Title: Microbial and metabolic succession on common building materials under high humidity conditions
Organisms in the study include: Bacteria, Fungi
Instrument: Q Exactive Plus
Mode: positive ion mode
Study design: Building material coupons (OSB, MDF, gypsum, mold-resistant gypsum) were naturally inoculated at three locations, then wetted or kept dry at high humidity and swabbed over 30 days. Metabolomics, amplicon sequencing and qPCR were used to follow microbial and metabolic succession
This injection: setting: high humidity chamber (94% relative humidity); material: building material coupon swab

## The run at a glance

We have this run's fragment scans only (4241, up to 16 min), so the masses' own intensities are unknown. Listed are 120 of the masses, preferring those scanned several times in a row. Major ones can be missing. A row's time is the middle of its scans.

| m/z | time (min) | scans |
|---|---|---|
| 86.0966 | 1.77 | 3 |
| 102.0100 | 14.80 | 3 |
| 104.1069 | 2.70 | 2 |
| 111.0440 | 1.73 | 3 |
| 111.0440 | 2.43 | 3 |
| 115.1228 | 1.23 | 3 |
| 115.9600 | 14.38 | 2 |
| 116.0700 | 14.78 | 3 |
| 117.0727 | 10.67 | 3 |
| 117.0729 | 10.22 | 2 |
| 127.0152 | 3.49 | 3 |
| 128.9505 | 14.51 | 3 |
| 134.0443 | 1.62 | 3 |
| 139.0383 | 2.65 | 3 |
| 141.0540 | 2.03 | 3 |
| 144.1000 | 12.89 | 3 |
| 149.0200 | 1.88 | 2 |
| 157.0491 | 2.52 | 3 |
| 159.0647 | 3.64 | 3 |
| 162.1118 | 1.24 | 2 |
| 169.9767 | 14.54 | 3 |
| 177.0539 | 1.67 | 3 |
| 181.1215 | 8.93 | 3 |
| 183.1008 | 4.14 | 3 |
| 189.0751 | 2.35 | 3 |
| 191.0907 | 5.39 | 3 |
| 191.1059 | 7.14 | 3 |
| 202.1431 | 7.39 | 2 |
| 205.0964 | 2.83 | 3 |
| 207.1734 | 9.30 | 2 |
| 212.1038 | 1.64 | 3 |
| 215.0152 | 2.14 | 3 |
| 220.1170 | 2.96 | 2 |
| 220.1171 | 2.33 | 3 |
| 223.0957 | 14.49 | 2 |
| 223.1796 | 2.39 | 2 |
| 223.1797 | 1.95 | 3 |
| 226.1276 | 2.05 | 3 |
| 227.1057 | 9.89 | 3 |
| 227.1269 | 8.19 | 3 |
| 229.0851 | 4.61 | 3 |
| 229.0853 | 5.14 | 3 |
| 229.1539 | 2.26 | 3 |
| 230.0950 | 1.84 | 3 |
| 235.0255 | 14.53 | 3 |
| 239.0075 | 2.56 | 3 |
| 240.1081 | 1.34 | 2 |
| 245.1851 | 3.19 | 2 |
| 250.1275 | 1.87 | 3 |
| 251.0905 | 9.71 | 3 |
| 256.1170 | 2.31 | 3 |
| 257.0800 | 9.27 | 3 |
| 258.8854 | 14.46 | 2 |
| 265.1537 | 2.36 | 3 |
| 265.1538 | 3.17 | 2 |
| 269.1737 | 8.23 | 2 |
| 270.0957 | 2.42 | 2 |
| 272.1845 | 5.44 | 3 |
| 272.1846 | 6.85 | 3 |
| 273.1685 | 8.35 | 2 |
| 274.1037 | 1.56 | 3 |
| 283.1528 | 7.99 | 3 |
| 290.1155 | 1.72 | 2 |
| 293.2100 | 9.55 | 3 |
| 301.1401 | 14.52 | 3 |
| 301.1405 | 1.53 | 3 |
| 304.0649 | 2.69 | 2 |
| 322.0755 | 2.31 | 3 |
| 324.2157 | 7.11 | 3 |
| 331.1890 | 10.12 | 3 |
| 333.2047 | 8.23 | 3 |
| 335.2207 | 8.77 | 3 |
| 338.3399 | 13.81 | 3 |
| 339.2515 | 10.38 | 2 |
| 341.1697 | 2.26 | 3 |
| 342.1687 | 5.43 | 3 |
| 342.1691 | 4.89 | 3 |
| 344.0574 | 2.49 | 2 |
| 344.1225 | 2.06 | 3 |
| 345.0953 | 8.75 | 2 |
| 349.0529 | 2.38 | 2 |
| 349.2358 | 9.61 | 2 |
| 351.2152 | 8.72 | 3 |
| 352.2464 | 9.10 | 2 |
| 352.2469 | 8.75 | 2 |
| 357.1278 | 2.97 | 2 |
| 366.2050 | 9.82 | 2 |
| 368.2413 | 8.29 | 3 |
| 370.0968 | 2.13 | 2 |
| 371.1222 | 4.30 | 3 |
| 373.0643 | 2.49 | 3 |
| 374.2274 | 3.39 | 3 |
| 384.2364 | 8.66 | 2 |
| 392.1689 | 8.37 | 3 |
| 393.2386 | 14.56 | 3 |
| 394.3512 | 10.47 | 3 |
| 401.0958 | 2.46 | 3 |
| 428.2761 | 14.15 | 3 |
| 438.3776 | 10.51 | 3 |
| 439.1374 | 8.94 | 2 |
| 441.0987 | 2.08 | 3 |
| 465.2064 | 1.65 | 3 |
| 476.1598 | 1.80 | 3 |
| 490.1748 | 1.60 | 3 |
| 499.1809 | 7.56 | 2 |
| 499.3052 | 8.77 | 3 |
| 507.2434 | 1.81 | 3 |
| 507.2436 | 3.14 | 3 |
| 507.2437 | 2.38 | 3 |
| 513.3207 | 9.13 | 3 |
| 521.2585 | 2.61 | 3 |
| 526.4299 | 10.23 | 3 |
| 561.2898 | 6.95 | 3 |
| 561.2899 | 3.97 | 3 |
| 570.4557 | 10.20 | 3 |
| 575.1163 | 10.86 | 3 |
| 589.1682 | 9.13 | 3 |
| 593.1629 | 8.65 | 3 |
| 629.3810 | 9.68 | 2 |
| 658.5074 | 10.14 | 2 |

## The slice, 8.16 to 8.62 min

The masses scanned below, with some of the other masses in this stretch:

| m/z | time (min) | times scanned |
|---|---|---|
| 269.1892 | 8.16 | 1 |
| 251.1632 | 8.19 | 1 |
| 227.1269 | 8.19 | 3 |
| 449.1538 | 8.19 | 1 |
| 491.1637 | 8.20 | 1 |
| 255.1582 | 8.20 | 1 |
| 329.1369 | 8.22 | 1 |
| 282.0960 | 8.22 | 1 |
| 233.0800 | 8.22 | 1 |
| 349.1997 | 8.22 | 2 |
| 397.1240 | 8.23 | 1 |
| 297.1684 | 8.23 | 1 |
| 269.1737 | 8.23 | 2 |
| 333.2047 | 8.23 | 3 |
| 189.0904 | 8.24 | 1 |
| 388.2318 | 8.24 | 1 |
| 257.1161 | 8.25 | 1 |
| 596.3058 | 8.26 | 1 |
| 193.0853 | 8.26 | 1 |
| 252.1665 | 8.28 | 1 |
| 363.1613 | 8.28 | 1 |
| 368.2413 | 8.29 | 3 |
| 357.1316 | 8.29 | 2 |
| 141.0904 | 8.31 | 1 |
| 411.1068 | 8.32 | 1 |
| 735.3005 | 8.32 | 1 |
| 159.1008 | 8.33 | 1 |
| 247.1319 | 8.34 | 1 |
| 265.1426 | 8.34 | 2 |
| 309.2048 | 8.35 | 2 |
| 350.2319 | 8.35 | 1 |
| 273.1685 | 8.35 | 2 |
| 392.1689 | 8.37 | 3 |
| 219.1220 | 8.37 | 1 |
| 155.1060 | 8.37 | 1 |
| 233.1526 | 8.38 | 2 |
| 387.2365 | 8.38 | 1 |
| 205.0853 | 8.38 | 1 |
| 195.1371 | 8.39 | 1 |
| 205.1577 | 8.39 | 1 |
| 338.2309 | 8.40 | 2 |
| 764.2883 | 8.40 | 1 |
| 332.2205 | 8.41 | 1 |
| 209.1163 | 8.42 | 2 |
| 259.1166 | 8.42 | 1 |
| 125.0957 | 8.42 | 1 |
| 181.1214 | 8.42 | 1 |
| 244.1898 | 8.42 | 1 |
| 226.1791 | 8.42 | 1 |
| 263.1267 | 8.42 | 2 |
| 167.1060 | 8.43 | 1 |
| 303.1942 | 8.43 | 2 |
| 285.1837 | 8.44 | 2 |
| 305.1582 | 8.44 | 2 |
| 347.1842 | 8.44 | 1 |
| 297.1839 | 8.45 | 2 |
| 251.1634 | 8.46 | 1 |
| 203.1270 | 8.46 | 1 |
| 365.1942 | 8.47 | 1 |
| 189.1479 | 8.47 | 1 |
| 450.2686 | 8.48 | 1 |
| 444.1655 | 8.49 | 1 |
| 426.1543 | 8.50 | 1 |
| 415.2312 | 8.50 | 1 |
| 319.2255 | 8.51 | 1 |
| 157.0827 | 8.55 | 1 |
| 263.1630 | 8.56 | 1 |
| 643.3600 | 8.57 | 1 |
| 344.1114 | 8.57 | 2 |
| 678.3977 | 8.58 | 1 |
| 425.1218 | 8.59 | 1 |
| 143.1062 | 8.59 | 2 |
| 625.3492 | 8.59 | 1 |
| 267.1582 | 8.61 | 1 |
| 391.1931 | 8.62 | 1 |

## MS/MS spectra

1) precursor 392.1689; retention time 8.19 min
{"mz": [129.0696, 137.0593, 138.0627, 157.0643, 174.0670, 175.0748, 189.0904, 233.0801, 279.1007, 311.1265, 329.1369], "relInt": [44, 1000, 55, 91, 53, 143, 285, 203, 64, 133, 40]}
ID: Neutral formula C20H22O7 ([M+NH4]+); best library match Nortrachelogenin, SMILES COc1cc(CC2COC(=O)C2(O)Cc2ccc(O)c(OC)c2)ccc1O. Belongs to Lignans, neolignans and related compounds > Furanoid lignans.
Fragment ions: 129.0696 C10H9+ | 137.0593 C8H9O2+ (*Cc1ccc(O)c(OC)c1) | 157.0643 C11H9O+ | 175.0748 C11H11O2+ | 189.0904 C12H13O2+ | 233.0801 C13H13O4+ | 279.1007 C18H15O3+ | 311.1265 C19H19O4+ | 329.1369 C19H21O5+

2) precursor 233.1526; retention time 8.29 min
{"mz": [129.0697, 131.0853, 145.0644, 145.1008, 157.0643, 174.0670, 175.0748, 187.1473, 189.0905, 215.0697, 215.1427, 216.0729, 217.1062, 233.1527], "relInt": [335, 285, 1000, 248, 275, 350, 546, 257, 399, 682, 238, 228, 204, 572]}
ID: Composition C15H21O2+; not identified further. Confidence 1.00.
Fragment ions: 129.0697 C10H9+ | 131.0853 C10H11+ | 145.0644 C10H9O+ | 145.1008 C11H13+ | 175.0748 C11H11O2+ | 187.1473 C14H19+ | 189.0905 C12H13O2+ | 215.1427 C15H19O+ | 233.1527 C15H21O2+ precursor

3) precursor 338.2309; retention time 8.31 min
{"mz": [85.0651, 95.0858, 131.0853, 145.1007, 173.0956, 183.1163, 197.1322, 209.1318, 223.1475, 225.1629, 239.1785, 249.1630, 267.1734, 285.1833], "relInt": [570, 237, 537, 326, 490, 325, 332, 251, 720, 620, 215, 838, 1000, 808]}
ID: Composition C19H32NO4+; not identified further. Confidence 0.93.
Fragment ions: 85.0651 C5H9O+ | 95.0858 C7H11+ | 131.0853 C10H11+ | 145.1007 C11H13+ | 173.0956 C12H13O+ | 183.1163 C14H15+ | 209.1318 C16H17+ | 223.1475 C17H19+ | 225.1629 C17H21+ | 239.1785 C18H23+ | 249.1630 C19H21+ | 267.1734 C19H23O+ | 285.1833 C19H25O2+

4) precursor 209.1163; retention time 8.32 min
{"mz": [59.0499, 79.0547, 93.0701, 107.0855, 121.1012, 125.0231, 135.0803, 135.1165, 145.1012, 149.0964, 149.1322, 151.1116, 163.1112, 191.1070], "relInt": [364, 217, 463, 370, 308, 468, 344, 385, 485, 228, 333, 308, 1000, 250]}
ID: Composition C12H17O3+; not identified further. Confidence 1.00.
Fragment ions: 59.0499 C3H7O+ | 79.0547 C6H7+ | 93.0701 C7H9+ | 107.0855 C8H11+ | 121.1012 C9H13+ | 125.0231 C6H5O3+ | 135.0803 C9H11O+ | 135.1165 C10H15+ | 145.1012 C11H13+ | 149.0964 C10H13O+ | 151.1116 C10H15O+ | 163.1112 C11H15O+ | 191.1070 C12H15O2+

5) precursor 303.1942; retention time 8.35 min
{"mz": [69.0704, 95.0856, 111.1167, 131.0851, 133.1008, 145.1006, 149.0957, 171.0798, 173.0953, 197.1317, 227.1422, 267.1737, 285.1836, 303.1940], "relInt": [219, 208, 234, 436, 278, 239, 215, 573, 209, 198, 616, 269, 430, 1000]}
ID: Composition C19H27O3+; not identified further. Confidence 1.00.
Fragment ions: 69.0704 C5H9+ | 95.0856 C7H11+ | 111.1167 C8H15+ | 131.0851 C10H11+ | 133.1008 C10H13+ | 145.1006 C11H13+ | 149.0957 C10H13O+ | 171.0798 C12H11O+ | 173.0953 C12H13O+ | 197.1317 C15H17+ | 227.1422 C16H19O+ | 267.1737 C19H23O+ | 285.1836 C19H25O2+ | 303.1940 C19H27O3+ precursor

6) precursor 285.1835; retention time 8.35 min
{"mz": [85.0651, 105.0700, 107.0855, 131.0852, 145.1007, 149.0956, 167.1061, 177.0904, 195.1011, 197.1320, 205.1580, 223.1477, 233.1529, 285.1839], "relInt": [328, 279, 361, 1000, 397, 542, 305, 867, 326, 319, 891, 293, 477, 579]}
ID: Composition C19H25O2+; not identified further. Confidence 1.00.
Fragment ions: 85.0651 C5H9O+ | 105.0700 C8H9+ | 107.0855 C8H11+ | 131.0852 C10H11+ | 145.1007 C11H13+ | 149.0956 C10H13O+ | 167.1061 C10H15O2+ | 177.0904 C11H13O2+ | 197.1320 C15H17+ | 205.1580 C14H21O+ | 223.1477 C17H19+ | 233.1529 C15H21O2+ | 285.1839 C19H25O2+ precursor

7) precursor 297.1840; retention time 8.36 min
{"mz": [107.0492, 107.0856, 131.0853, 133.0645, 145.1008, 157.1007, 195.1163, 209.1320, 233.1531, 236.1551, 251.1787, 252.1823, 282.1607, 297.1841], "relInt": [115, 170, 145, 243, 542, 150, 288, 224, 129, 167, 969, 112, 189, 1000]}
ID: Composition C20H25O2+; not identified further. Confidence 1.00.
Fragment ions: 107.0492 C7H7O+ | 107.0856 C8H11+ | 131.0853 C10H11+ | 133.0645 C9H9O+ | 145.1008 C11H13+ | 157.1007 C12H13+ | 195.1163 C15H15+ | 209.1320 C16H17+ | 233.1531 C15H21O2+ | 236.1551 C18H20+• | 251.1787 C19H23+ | 282.1607 C19H22O2+• | 297.1841 C20H25O2+ precursor

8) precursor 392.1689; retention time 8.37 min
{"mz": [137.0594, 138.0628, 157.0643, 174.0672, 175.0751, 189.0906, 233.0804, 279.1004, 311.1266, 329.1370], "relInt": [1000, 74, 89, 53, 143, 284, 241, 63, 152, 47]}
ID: Formula C20H22O7, ion [M+NH4]+. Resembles Nortrachelogenin (COc1cc(CC2COC(=O)C2(O)Cc2ccc(O)c(OC)c2)ccc1O) but not peak for peak; possibly an isomer. Class: Lignans, neolignans and related compounds > Furanoid lignans.
Fragment ions: 137.0594 C8H9O2+ | 157.0643 C11H9O+ | 175.0751 C11H11O2+ | 189.0906 C12H13O2+ | 233.0804 C13H13O4+ | 279.1004 C18H15O3+ | 311.1266 C19H19O4+ | 329.1370 C19H21O5+

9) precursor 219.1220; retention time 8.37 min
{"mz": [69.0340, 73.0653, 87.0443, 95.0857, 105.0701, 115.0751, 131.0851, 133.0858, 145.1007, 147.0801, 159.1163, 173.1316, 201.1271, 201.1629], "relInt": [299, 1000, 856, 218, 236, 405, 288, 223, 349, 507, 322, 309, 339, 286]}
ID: Likely formula C10H18O5 ([M+H]+, ion C10H19O5+). Confidence 0.97.
Fragment ions: 69.0340 C4H5O+ | 73.0653 C4H9O+ | 87.0443 C4H7O2+ | 95.0857 C7H11+ | 105.0701 C8H9+ | 115.0751 C6H11O2+ | 133.0858 C6H13O3+ | 147.0801 C10H11O+
Structure candidates for C10H18O5 [M+H]+, most likely first: 3-(3-hydroxyhexanoyloxy)butanoic acid, CCCC(O)CC(=O)OC(C)CC(=O)O, p=0.15 | 3-(3-hydroxybutanoyloxy)hexanoic acid, CCCC(CC(=O)O)OC(=O)CC(C)O, p=0.03 | none of these, p=0.82

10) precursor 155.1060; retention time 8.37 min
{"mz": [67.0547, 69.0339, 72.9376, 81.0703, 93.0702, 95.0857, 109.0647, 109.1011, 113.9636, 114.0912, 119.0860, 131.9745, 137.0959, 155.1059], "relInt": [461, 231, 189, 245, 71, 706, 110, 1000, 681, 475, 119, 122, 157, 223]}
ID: Composition C9H15O2+; not identified further. Confidence 1.00.
Fragment ions: 67.0547 C5H7+ | 69.0339 C4H5O+ | 81.0703 C6H9+ | 93.0702 C7H9+ | 95.0857 C7H11+ | 109.0647 C7H9O+ | 109.1011 C8H13+ | 119.0860 C9H11+ | 137.0959 C9H13O+ | 155.1059 C9H15O2+ precursor

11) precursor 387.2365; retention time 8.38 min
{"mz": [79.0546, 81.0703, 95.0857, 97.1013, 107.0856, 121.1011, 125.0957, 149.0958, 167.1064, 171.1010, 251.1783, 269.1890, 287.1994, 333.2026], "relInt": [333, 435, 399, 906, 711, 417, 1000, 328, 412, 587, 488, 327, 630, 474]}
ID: Composition C20H35O7+; not identified further. Confidence 0.99.
Fragment ions: 79.0546 C6H7+ | 81.0703 C6H9+ | 95.0857 C7H11+ | 97.1013 C7H13+ | 107.0856 C8H11+ | 121.1011 C9H13+ | 125.0957 C8H13O+ | 149.0958 C10H13O+ | 167.1064 C10H15O2+ | 171.1010 C9H15O3+ | 251.1783 C19H23+ | 269.1890 C19H25O+ | 287.1994 C19H27O2+

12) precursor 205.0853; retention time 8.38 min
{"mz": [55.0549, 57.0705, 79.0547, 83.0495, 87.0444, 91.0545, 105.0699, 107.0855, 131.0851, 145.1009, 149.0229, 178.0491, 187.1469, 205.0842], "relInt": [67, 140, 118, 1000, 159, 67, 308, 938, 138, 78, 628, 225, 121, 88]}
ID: Composition C12H13O3+; not identified further. Confidence 1.00.
Fragment ions: 55.0549 C4H7+ | 57.0705 C4H9+ | 79.0547 C6H7+ | 83.0495 C5H7O+ | 87.0444 C4H7O2+ | 91.0545 C7H7+ | 105.0699 C8H9+ | 107.0855 C8H11+ | 131.0851 C10H11+ | 149.0229 C8H5O3+ | 205.0842 C12H13O3+ precursor

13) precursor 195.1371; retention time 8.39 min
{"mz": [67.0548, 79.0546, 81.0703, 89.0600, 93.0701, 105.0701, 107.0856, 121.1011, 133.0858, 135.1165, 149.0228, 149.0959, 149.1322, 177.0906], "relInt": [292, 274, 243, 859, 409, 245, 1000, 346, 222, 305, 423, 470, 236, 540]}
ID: Composition C12H19O2+; not identified further. Confidence 1.00.
Fragment ions: 67.0548 C5H7+ | 79.0546 C6H7+ | 81.0703 C6H9+ | 93.0701 C7H9+ | 105.0701 C8H9+ | 107.0856 C8H11+ | 121.1011 C9H13+ | 135.1165 C10H15+ | 149.0959 C10H13O+ | 149.1322 C11H17+

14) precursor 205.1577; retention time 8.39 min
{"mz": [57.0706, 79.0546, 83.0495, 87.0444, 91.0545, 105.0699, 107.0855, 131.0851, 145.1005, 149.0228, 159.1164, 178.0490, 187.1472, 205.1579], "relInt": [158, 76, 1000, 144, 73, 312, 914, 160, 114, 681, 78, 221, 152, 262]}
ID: Composition C14H21O+; not identified further. Confidence 0.95.
Fragment ions: 57.0706 C4H9+ | 79.0546 C6H7+ | 83.0495 C5H7O+ | 91.0545 C7H7+ | 105.0699 C8H9+ | 107.0855 C8H11+ | 131.0851 C10H11+ | 145.1005 C11H13+ | 159.1164 C12H15+ | 187.1472 C14H19+ | 205.1579 C14H21O+ precursor

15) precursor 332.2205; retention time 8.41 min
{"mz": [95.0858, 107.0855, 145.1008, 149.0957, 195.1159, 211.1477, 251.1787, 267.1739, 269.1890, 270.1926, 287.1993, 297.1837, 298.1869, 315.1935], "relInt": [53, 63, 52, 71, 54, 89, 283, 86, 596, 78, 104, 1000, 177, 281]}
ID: Likely formula C20H26O3 ([M+NH4]+, ion C20H30NO3+). Confidence 0.91.
Fragment ions: 95.0858 C7H11+ | 107.0855 C8H11+ | 145.1008 C11H13+ | 149.0957 C10H13O+ | 211.1477 C16H19+ | 251.1787 C19H23+ | 267.1739 C19H23O+ | 269.1890 C19H25O+ | 287.1993 C19H27O2+ | 297.1837 C20H25O2+

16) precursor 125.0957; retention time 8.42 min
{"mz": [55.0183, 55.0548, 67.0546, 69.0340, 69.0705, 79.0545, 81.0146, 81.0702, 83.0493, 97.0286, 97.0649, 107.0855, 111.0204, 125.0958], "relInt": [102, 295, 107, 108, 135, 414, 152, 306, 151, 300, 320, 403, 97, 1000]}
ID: Composition C8H13O+; not identified further. Confidence 1.00.
Fragment ions: 55.0183 C3H3O+ | 55.0548 C4H7+ | 67.0546 C5H7+ | 69.0340 C4H5O+ | 69.0705 C5H9+ | 79.0545 C6H7+ | 81.0702 C6H9+ | 83.0493 C5H7O+ | 97.0649 C6H9O+ | 107.0855 C8H11+ | 125.0958 C8H13O+ precursor

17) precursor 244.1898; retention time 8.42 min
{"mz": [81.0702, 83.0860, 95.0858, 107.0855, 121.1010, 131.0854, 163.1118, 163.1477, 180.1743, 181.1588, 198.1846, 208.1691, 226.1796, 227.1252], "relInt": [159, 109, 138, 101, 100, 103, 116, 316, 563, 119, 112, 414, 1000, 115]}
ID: Likely formula C13H25NO3 ([M+H]+, ion C13H26NO3+). Confidence 0.95. Likely class: Fatty Acyls.
Fragment ions: 81.0702 C6H9+ | 83.0860 C6H11+ | 95.0858 C7H11+ | 107.0855 C8H11+ | 121.1010 C9H13+ | 131.0854 C10H11+ | 163.1118 C11H15O+ | 163.1477 C12H19+ | 180.1743 C12H22N+ | 181.1588 C12H21O+ | 198.1846 C12H24NO+ | 208.1691 C13H22NO+ | 226.1796 C13H24NO2+
Structure candidates for C13H25NO3 [M+H]+, most likely first: 13-amino-13-oxotridecanoic acid, NC(=O)CCCCCCCCCCCC(=O)O (in silico), p=0.21 | none of these, p=0.79

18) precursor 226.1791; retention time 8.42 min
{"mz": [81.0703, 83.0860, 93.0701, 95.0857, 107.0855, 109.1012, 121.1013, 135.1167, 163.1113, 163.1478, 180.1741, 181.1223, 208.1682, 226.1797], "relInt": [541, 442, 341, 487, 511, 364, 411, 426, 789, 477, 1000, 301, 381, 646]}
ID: Elutes with scan 17, and together they fit one molecule, C13H25NO3, as [M+H]+ there and [M+H-H2O]+ here. The ion is then C13H24NO2+.
Fragment ions: 81.0703 C6H9+ | 83.0860 C6H11+ | 93.0701 C7H9+ | 95.0857 C7H11+ | 107.0855 C8H11+ | 109.1012 C8H13+ | 121.1013 C9H13+ | 135.1167 C10H15+ | 163.1113 C11H15O+ | 163.1478 C12H19+ | 180.1741 C12H22N+ | 181.1223 C11H17O2+ | 226.1797 C13H24NO2+ precursor

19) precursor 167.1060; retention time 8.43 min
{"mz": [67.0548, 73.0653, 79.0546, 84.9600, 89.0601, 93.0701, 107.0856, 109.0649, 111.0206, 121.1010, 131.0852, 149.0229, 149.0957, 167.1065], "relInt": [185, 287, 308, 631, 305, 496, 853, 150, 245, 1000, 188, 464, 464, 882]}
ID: Composition C10H15O2+; not identified further. Confidence 1.00.
Fragment ions: 67.0548 C5H7+ | 73.0653 C4H9O+ | 79.0546 C6H7+ | 93.0701 C7H9+ | 107.0856 C8H11+ | 109.0649 C7H9O+ | 121.1010 C9H13+ | 131.0852 C10H11+ | 149.0957 C10H13O+ | 167.1065 C10H15O2+ precursor

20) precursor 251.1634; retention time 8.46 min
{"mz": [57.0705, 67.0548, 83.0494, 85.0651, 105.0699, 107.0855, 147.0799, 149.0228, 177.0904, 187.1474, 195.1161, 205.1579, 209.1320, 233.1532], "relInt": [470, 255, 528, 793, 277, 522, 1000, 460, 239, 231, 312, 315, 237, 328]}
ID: Composition C15H23O3+; not identified further. Confidence 1.00.
Fragment ions: 57.0705 C4H9+ | 67.0548 C5H7+ | 83.0494 C5H7O+ | 85.0651 C5H9O+ | 105.0699 C8H9+ | 107.0855 C8H11+ | 147.0799 C10H11O+ | 177.0904 C11H13O2+ | 187.1474 C14H19+ | 205.1579 C14H21O+ | 233.1532 C15H21O2+

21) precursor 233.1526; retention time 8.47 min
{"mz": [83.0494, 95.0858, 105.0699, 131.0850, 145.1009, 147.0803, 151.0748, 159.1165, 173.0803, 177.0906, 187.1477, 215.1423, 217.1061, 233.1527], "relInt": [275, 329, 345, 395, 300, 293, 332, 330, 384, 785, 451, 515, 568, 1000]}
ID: Composition C15H21O2+; not identified further. Confidence 1.00.
Fragment ions: 83.0494 C5H7O+ | 95.0858 C7H11+ | 105.0699 C8H9+ | 131.0850 C10H11+ | 145.1009 C11H13+ | 147.0803 C10H11O+ | 151.0748 C9H11O2+ | 159.1165 C12H15+ | 177.0906 C11H13O2+ | 187.1477 C14H19+ | 215.1423 C15H19O+ | 233.1527 C15H21O2+ precursor

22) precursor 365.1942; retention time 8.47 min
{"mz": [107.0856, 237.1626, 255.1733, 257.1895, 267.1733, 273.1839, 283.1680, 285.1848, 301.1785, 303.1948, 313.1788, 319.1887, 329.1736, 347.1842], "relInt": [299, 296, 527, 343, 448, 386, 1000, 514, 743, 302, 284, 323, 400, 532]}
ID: Likely formula C20H28O6 ([M+H]+, ion C20H29O6+). Confidence 0.90.
Fragment ions: 107.0856 C8H11+ | 237.1626 C18H21+ | 255.1733 C18H23O+ | 257.1895 C18H25O+ | 267.1733 C19H23O+ | 273.1839 C18H25O2+ | 283.1680 C19H23O2+ | 285.1848 C19H25O2+ | 301.1785 C19H25O3+ | 303.1948 C19H27O3+ | 319.1887 C19H27O4+ | 329.1736 C20H25O4+ | 347.1842 C20H27O5+

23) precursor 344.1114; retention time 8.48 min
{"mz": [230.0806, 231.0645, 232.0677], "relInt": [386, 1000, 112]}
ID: Likely formula C18H17NO6 ([M+H]+, ion C18H18NO6+). Confidence 0.93.
Fragment ions: 230.0806 C13H12NO3+ | 231.0645 C13H11O4+
Structure candidates for C18H17NO6 [M+H]+, most likely first: Pestalamide A, CC(CC(=O)NC(=O)c1coc(Cc2ccccc2)cc1=O)C(=O)O, p=0.52 | CC(CC(=O)O)C(=O)NC(=O)c1coc(Cc2ccccc2)cc1=O (in silico), p=0.03 | none of these, p=0.45

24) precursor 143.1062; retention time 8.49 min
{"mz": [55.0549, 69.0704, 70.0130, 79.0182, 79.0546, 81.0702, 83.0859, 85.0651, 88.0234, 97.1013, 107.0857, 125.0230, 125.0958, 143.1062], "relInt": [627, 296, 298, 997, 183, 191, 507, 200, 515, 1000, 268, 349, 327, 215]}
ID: Composition C8H15O2+; not identified further. Possibly formed in the source. Confidence 1.00.
Fragment ions: 55.0549 C4H7+ | 69.0704 C5H9+ | 79.0546 C6H7+ | 81.0702 C6H9+ | 83.0859 C6H11+ | 85.0651 C5H9O+ | 97.1013 C7H13+ | 107.0857 C8H11+ | 125.0958 C8H13O+ | 143.1062 C8H15O2+ precursor

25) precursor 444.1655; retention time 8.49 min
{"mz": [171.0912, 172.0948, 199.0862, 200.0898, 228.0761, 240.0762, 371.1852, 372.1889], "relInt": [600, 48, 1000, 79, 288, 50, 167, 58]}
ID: Tentative: BRD-K35234321-001-01-9 (C24H21N5O4, [M+H]+), CC1C(=O)N2c3ccccc3C3(O)CC4C(=O)NC(C)(c5nc6ccccc6c(=O)n54)N1C23, or a close isomer.
Fragment ions: 171.0912 C11H11N2+ | 199.0862 C12H11N2O+ | 228.0761 C12H10N3O2+ | 240.0762 C13H10N3O2+

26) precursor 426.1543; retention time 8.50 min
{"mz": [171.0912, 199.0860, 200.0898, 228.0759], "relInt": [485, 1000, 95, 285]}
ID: Comes out with scan 25, and the two masses fit one molecule, C24H21N5O4, as [M+H]+ there and [M+H-H2O]+ here. That would make the ion C24H20N5O3+.
Fragment ions: 171.0912 C11H11N2+ | 199.0860 C12H11N2O+ | 228.0759 C12H10N3O2+
Structure candidates, most likely first: BRD-K35234321-001-01-9, CC1C(=O)N2c3ccccc3C3(O)CC4C(=O)NC(C)(c5nc6ccccc6c(=O)n54)N1C23 as [M+H-H2O]+, p=0.36 | Fumiquinazoline, CC1NC2N(C1=O)c1ccccc1C21CC2C(=O)NC(C)(O1)c1nc3ccccc3c(=O)n12 as [M+H-H2O]+, p=0.13 | O=C1NC2c3nc4ccccc4c(=O)n3C1CC21c2ccccc2N2C(=O)C3(CC3)NC21 as [M+H]+ (in silico), p=0.04 | none of these, p=0.47

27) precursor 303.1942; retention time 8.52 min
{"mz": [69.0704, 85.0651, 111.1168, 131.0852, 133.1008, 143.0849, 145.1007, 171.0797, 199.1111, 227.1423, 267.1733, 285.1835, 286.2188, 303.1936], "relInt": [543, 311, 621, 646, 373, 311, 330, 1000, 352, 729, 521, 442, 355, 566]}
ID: Composition C19H27O3+; not identified further. Confidence 1.00.
Fragment ions: 69.0704 C5H9+ | 85.0651 C5H9O+ | 111.1168 C8H15+ | 131.0852 C10H11+ | 133.1008 C10H13+ | 143.0849 C11H11+ | 145.1007 C11H13+ | 171.0797 C12H11O+ | 199.1111 C14H15O+ | 227.1423 C16H19O+ | 267.1733 C19H23O+ | 285.1835 C19H25O2+ | 303.1936 C19H27O3+ precursor

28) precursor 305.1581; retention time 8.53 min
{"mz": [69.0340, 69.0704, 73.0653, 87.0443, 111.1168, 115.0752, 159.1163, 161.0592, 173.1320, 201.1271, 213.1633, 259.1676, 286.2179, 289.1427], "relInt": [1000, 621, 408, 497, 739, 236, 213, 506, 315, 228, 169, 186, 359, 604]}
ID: Tentative composition C14H25O7+. Confidence 0.83.
Fragment ions: 69.0340 C4H5O+ | 69.0704 C5H9+ | 73.0653 C4H9O+ | 87.0443 C4H7O2+ | 111.1168 C8H15+ | 115.0752 C6H11O2+ | 159.1163 C12H15+ | 161.0592 C10H9O2+ | 173.1320 C13H17+

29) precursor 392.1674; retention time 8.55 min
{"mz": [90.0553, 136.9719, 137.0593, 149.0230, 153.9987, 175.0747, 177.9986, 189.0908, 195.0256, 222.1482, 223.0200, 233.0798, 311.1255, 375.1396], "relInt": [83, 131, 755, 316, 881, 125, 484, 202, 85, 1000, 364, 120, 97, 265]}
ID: Tentative composition C20H26NO7+. This scan alone may not settle the call. Confidence 0.80.
Fragment ions: 137.0593 C8H9O2+ | 149.0230 C8H5O3+ | 153.9987 C2H4NO7+ | 175.0747 C11H11O2+ | 177.9986 C4H4NO7+ | 189.0908 C12H13O2+ | 222.1482 C13H20NO2+ | 233.0798 C13H13O4+

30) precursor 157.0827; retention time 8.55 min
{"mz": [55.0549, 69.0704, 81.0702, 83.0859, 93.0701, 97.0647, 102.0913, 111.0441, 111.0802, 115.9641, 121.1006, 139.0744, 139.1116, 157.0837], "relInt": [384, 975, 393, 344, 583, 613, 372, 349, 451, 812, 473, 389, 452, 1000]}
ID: Tentative composition C6H14NaO3+. Another ion of the same compound would help confirm this.

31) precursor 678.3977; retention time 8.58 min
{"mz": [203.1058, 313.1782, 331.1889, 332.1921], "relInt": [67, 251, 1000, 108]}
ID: Likely 15-Hydroxy-7-oxodehydroabietic acid, CC(C)(O)c1ccc2c(c1)C(=O)CC1C(C)(C(=O)O)CCCC21C or a close isomer (C20H26O4, [2M+NH4]+). Confidence 0.70. Likely class: Prenol lipids. Another ion of the same compound would help confirm this.
Fragment ions: 203.1058 C13H15O2+ | 313.1782 C20H25O3+ | 331.1889 C20H27O4+

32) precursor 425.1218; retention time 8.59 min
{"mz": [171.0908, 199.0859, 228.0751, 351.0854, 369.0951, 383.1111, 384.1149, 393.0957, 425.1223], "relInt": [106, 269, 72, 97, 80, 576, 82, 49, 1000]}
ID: Likely formula C23H20O8 ([M+H]+, ion C23H21O8+). Confidence 0.89. Likely class: Coumarins and derivatives.
Fragment ions: 351.0854 C20H15O6+ | 369.0951 C20H17O7+ | 383.1111 C21H19O7+ | 393.0957 C22H17O7+ | 425.1223 C23H21O8+ precursor
Structure candidates for C23H20O8 [M+H]+, most likely first: demethylkotanin, COc1cc(C)c2c(OC)cc(=O)oc2c1-c1c(O)cc(C)c2c(OC)cc(=O)oc12, p=0.12 | Isokotanin B, COc1cc2oc(=O)cc(OC)c2c(C)c1-c1c(O)cc2oc(=O)cc(OC)c2c1C, p=0.03 | none of these, p=0.85

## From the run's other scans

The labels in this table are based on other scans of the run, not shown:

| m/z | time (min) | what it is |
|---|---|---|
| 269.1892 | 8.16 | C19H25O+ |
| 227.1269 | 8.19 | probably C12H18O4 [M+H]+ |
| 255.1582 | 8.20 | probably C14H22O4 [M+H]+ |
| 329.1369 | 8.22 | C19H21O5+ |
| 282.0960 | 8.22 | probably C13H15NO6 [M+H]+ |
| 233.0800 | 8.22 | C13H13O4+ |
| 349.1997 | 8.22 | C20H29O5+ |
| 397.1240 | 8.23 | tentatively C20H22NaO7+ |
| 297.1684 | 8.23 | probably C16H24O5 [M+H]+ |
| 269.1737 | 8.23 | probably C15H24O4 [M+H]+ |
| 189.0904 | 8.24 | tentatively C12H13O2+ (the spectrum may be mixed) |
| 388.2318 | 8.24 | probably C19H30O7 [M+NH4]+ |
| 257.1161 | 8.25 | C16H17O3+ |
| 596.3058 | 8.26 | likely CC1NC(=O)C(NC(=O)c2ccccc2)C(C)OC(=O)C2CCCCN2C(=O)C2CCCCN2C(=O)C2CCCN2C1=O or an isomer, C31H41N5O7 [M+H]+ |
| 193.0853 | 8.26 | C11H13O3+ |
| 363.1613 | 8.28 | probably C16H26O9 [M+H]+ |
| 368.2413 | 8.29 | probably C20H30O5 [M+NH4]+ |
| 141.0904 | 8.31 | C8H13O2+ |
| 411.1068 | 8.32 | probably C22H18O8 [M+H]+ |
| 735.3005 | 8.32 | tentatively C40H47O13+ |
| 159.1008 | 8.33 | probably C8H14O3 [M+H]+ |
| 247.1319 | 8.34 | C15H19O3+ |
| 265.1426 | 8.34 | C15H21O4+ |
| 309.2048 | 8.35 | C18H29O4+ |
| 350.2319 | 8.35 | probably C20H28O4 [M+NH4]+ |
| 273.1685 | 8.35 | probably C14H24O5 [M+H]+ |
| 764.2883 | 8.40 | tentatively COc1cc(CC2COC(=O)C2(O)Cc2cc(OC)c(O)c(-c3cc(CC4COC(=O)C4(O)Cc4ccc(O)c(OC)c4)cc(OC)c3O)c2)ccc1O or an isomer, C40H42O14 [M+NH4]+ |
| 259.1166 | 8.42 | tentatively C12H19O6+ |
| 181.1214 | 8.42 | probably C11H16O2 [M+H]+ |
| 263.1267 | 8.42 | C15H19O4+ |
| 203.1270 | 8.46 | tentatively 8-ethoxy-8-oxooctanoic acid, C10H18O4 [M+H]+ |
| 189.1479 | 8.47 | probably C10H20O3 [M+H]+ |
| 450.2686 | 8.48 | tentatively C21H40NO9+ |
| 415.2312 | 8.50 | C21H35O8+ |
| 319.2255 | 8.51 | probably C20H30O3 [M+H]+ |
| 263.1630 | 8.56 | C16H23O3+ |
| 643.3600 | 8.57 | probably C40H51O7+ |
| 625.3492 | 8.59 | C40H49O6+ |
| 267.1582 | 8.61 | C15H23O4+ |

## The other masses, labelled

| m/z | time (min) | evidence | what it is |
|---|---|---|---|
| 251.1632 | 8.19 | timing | probably [M+H-H2O]+ of the molecule that gives 269.1737 (C15H24O4) |
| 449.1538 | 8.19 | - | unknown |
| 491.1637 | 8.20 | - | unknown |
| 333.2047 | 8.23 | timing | probably [M+H-H2O]+ of the molecule that gives 368.2413 (C20H30O5) |
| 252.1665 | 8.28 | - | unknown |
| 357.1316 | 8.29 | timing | probably [M+H-H2O]+ of the molecule that gives 392.1689 (putatively Nortrachelogenin) |
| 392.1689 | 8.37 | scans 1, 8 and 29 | putatively Nortrachelogenin, C20H22O7 [M+NH4]+ |
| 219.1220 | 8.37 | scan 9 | probably C10H18O5 [M+H]+ |
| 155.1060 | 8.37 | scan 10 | C9H15O2+ |
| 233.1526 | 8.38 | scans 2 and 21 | C15H21O2+ |
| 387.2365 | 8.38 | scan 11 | C20H35O7+ |
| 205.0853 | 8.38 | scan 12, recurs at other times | C12H13O3+ (perhaps background, or a peak's tail) |
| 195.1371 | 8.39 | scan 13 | C12H19O2+ |
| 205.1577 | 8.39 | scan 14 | C14H21O+ |
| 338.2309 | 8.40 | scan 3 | C19H32NO4+ |
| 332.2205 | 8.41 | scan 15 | probably C20H26O3 [M+NH4]+ |
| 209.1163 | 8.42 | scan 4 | C12H17O3+ |
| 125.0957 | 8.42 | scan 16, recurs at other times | C8H13O+ (perhaps background, or a peak's tail) |
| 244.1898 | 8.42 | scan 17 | probably C13H25NO3 [M+H]+ |
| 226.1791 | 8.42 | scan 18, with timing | probably [M+H-H2O]+ of the molecule that gives 244.1898 (C13H25NO3) |
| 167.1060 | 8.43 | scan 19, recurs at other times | C10H15O2+ (perhaps background, or a peak's tail) |
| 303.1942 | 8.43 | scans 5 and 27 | C19H27O3+ |
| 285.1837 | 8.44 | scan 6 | C19H25O2+ |
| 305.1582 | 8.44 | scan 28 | tentatively C14H25O7+ |
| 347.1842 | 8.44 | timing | probably [M+H-H2O]+ of the molecule that gives 365.1942 (C20H28O6) |
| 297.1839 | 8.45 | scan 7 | C20H25O2+ |
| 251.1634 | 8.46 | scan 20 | C15H23O3+ |
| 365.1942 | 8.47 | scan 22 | probably C20H28O6 [M+H]+ |
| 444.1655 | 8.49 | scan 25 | tentatively BRD-K35234321-001-01-9 or an isomer, C24H21N5O4 [M+H]+ |
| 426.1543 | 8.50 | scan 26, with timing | probably [M+H-H2O]+ of the molecule that gives 444.1655 (tentatively BRD-K35234321-001-01-9 or an isomer) |
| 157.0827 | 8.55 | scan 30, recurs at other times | tentatively C6H14NaO3+ (perhaps background, or a peak's tail) |
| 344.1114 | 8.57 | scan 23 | probably C18H17NO6 [M+H]+ |
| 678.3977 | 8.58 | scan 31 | likely 15-Hydroxy-7-oxodehydroabietic acid or an isomer, C20H26O4 [2M+NH4]+ |
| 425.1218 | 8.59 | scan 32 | probably C23H20O8 [M+H]+ |
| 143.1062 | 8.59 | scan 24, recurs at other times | C8H15O2+ (perhaps background, or a peak's tail) |
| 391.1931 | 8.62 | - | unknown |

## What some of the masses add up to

- At 8.23 min, 2 masses probably come from one molecule, C15H24O4: 269.1737 [M+H]+ and 251.1632 [M+H-H2O]+.
- At 8.29 min, 2 masses probably come from one molecule, C20H30O5: 368.2413 [M+NH4]+ and 333.2047 [M+H-H2O]+.
- At 8.37 min, 2 masses probably come from one molecule, putatively Nortrachelogenin (C20H22O7): 392.1689 [M+NH4]+ and 357.1316 [M+H-H2O]+.
- At 8.42 min, 2 masses probably come from one molecule, C13H25NO3: 244.1898 [M+H]+ and 226.1791 [M+H-H2O]+.
- At 8.47 min, 2 masses probably come from one molecule, C20H28O6: 365.1942 [M+H]+ and 347.1842 [M+H-H2O]+.
- At 8.49 min, 2 masses probably come from one molecule, tentatively BRD-K35234321-001-01-9 or an isomer (C24H21N5O4): 444.1655 [M+H]+ and 426.1543 [M+H-H2O]+.